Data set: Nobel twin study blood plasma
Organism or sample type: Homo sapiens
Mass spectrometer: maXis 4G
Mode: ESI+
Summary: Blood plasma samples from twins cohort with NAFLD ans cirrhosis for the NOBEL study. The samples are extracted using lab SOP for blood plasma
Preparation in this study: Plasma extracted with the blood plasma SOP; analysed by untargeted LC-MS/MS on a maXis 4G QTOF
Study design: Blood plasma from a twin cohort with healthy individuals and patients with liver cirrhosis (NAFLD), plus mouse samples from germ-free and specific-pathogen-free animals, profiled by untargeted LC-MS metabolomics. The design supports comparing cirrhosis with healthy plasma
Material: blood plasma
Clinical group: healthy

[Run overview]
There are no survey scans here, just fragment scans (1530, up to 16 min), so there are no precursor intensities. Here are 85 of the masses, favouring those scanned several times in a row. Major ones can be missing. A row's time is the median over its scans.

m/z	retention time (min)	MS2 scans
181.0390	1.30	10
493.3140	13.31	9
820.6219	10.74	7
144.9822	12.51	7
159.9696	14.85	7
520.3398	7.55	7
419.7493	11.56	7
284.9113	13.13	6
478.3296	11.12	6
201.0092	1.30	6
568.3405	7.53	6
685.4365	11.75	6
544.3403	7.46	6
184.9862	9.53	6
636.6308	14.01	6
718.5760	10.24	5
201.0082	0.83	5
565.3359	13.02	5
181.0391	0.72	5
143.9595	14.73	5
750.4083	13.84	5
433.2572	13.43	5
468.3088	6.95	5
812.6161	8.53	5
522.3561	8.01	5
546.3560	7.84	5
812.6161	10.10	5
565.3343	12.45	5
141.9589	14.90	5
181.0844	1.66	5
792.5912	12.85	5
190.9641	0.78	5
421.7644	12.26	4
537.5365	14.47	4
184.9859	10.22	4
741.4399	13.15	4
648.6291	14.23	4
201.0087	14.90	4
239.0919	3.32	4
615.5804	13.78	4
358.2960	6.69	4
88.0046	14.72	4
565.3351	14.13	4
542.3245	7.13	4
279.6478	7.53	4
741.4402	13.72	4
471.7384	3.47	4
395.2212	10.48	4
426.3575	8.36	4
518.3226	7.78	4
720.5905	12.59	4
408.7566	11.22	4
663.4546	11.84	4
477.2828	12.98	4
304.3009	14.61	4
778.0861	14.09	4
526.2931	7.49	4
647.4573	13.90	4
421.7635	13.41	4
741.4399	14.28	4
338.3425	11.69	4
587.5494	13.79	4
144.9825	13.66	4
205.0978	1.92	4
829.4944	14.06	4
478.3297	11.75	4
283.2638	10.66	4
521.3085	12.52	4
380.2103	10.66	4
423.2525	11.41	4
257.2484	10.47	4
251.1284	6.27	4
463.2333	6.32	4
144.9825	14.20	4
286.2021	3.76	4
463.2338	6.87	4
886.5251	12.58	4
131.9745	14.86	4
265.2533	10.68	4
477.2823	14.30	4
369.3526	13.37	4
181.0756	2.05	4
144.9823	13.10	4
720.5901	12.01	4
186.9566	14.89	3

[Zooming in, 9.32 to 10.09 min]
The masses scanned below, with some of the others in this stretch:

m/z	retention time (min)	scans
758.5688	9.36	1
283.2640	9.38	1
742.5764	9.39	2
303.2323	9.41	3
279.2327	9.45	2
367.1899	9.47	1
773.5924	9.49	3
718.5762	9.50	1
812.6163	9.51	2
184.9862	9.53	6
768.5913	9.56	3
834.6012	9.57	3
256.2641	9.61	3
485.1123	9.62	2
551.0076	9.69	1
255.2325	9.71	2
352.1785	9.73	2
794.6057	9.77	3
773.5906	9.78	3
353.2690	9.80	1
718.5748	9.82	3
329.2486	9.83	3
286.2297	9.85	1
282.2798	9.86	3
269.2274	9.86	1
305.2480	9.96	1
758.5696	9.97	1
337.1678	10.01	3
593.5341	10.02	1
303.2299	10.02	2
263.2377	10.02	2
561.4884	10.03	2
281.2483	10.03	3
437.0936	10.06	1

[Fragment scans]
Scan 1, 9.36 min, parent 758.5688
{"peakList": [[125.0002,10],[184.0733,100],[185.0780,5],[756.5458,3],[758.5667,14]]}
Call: PC 34:2, C42H80NO8P, [M+H]+; phosphatidylcholine by its class-specific fragments.
Peaks:
- 125.0002: C2H6O4P+
- 184.0733: C5H15NO4P+
- 758.5667: C42H81NO8P+ (precursor)

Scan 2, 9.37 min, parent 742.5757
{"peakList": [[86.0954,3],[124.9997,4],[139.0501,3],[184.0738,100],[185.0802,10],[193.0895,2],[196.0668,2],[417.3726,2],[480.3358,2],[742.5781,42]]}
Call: [M+H]+ of PC O-34:3, C42H80NO7P (rule-based lipid annotation).
Peaks:
- 124.9997: C2H6O4P+
- 184.0738: C5H15NO4P+
- 185.0802: C9H13O4+
- 742.5781: C42H81NO7P+ (precursor)

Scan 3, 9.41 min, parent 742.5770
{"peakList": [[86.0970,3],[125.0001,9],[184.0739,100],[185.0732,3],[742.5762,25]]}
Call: ether phosphatidylcholine; PC O-34:3; C42H80NO7P; [M+H]+. Only the total of carbons and double bonds is known.
Peaks:
- 125.0001: C2H6O4P+
- 184.0739: C5H15NO4P+
- 742.5762: C42H81NO7P+ (precursor)

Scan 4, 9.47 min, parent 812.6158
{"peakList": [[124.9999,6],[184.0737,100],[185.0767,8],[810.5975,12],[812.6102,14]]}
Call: [M+H]+ of PC 38:3, C46H86NO8P (rule-based lipid annotation).
Peaks:
- 124.9999: C2H6O4P+
- 184.0737: C5H15NO4P+
- 812.6102: C46H87NO8P+ (precursor)

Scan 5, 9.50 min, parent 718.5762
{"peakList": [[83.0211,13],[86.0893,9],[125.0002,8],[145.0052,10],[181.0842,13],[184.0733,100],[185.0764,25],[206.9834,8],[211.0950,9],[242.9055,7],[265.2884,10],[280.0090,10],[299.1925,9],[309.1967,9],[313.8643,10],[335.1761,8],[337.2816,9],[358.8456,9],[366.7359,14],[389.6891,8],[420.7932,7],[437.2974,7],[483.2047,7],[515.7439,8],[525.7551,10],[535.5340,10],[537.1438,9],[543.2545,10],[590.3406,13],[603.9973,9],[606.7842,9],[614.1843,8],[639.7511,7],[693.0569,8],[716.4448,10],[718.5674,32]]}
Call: Lipid: PC O-32:1 (C40H80NO7P, [M+H]+).
Peaks:
- 125.0002: C2H6O4P+
- 145.0052: C5H6O3P+
- 184.0733: C5H15NO4P+
- 265.2884: C19H37+
- 335.1761: C19H28O3P+

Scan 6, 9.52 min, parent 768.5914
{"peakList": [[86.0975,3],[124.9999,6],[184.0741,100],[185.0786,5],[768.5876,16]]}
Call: ether phosphatidylcholine; PC O-36:4; C44H82NO7P; [M+H]+.
Peaks:
- 124.9999: C2H6O4P+
- 184.0741: C5H15NO4P+
- 768.5876: C44H83NO7P+ (precursor)

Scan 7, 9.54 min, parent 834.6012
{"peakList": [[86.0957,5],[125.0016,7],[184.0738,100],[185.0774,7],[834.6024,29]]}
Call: Composition C46H86NNaO8P+; not identified further. Confidence 0.97. Likely class: Glycerophospholipids. Another ion of the same compound would help confirm this.
Peaks:
- 86.0957: C5H12N+
- 834.6024: C46H86NNaO8P+ (precursor)

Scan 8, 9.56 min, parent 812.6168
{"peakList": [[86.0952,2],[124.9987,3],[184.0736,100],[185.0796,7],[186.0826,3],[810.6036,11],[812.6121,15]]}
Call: Lipid: PC 38:3 (C46H86NO8P, [M+H]+).
Peaks:
- 184.0736: C5H15NO4P+
- 812.6121: C46H87NO8P+ (precursor)

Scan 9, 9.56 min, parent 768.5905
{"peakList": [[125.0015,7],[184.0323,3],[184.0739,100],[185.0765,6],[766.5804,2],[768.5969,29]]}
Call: [M+H]+ of PC O-36:4, C44H82NO7P (rule-based lipid annotation).
Peaks:
- 184.0739: C5H15NO4P+
- 768.5969: C44H83NO7P+ (precursor)

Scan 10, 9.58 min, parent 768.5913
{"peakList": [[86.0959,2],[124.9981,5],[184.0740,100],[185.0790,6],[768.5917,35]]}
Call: [M+H]+ of PC O-36:4, C44H82NO7P (rule-based lipid annotation).
Peaks:
- 184.0740: C5H15NO4P+
- 768.5917: C44H83NO7P+ (precursor)

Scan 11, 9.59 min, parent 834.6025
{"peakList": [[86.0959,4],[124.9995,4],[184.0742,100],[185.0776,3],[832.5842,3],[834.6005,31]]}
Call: Composition C46H86NNaO8P+; not identified further. Another ion of the same compound would help confirm this. Confidence 0.91.
Peaks:
- 86.0959: C5H12N+
- 834.6005: C46H86NNaO8P+ (precursor)

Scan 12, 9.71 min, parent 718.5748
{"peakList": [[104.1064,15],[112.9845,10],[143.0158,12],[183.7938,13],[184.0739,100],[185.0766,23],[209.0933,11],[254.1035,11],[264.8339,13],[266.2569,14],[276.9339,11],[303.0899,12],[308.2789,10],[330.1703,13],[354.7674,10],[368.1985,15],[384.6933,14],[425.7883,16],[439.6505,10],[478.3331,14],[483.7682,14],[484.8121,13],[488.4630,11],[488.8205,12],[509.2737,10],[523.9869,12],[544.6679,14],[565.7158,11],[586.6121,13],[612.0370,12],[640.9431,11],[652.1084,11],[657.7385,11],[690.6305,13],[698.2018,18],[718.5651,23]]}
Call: Level 3: PC O-32:1 | C40H80NO7P | [M+H]+.
Peaks:
- 104.1064: C5H14NO+
- 184.0739: C5H15NO4P+
- 209.0933: C8H18O4P+
- 368.1985: C19H31NO4P+
- 478.3331: C24H49NO6P+

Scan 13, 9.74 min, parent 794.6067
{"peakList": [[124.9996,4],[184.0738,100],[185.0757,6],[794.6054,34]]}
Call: Level 3: PC O-38:5 | C46H84NO7P | [M+H]+.
Peaks:
- 124.9996: C2H6O4P+
- 184.0738: C5H15NO4P+
- 794.6054: C46H85NO7P+ (precursor)

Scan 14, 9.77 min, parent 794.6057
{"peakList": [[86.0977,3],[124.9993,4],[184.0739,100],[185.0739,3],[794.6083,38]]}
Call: Lipid: PC O-38:5 (C46H84NO7P, [M+H]+).
Peaks:
- 124.9993: C2H6O4P+
- 184.0739: C5H15NO4P+
- 794.6083: C46H85NO7P+ (precursor)

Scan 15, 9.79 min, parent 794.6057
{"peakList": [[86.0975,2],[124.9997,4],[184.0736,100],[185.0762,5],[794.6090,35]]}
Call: Lipid: PC O-38:5 (C46H84NO7P, [M+H]+).
Peaks:
- 124.9997: C2H6O4P+
- 184.0736: C5H15NO4P+
- 794.6090: C46H85NO7P+ (precursor)

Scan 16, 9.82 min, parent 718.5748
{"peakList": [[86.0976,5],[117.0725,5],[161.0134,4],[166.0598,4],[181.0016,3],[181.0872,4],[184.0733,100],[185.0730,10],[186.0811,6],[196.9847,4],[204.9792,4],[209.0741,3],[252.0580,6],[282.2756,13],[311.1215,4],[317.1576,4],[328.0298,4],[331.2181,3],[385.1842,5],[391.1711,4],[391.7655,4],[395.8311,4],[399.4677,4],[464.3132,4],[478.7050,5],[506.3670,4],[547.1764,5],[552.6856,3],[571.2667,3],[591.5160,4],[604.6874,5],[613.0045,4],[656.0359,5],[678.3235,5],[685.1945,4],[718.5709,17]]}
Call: Level 3: PC O-32:1 | C40H80NO7P | [M+H]+.
Peaks:
- 86.0976: C5H12N+
- 181.0872: C10H13O3+
- 184.0733: C5H15NO4P+
- 196.9847: C4H6O7P+
- 464.3132: C23H47NO6P+
- 718.5709: C40H81NO7P+ (precursor)

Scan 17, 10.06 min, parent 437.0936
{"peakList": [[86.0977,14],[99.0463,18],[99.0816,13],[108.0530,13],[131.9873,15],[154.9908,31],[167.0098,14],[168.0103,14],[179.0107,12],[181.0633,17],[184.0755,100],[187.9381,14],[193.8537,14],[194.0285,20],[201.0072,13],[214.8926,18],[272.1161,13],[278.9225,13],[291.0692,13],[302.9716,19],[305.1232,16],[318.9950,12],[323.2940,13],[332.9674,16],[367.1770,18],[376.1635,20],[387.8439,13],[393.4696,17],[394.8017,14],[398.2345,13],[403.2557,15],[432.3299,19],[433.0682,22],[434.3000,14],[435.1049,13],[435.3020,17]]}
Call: No confident formula. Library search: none.

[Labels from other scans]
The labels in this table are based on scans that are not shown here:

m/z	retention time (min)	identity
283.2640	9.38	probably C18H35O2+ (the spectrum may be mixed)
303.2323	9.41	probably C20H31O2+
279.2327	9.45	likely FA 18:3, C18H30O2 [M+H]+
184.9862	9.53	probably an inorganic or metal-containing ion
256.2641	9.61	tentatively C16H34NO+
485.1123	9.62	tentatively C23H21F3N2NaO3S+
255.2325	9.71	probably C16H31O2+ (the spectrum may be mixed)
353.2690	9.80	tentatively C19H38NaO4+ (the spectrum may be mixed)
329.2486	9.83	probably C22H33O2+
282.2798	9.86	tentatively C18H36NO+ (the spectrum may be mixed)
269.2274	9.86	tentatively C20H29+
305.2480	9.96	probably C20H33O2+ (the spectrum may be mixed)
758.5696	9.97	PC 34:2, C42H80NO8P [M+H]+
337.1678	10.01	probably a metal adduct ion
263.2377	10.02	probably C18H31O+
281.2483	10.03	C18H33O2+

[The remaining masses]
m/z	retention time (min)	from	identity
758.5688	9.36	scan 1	PC 34:2, C42H80NO8P [M+H]+
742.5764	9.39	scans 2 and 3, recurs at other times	PC O-34:3, C42H80NO7P [M+H]+ (perhaps background, or a peak's tail)
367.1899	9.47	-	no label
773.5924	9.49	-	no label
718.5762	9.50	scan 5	PC O-32:1, C40H80NO7P [M+H]+
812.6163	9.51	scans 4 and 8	PC 38:3, C46H86NO8P [M+H]+
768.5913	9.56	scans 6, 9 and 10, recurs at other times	PC O-36:4, C44H82NO7P [M+H]+ (perhaps background, or a peak's tail)
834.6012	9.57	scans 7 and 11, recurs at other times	probably C46H86NNaO8P+ (perhaps background, or a peak's tail)
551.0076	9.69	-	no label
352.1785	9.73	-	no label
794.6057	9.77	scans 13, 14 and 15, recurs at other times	PC O-38:5, C46H84NO7P [M+H]+ (perhaps background, or a peak's tail)
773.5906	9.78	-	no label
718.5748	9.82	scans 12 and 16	PC O-32:1, C40H80NO7P [M+H]+
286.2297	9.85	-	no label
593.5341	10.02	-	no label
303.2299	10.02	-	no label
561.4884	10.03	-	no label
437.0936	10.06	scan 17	no label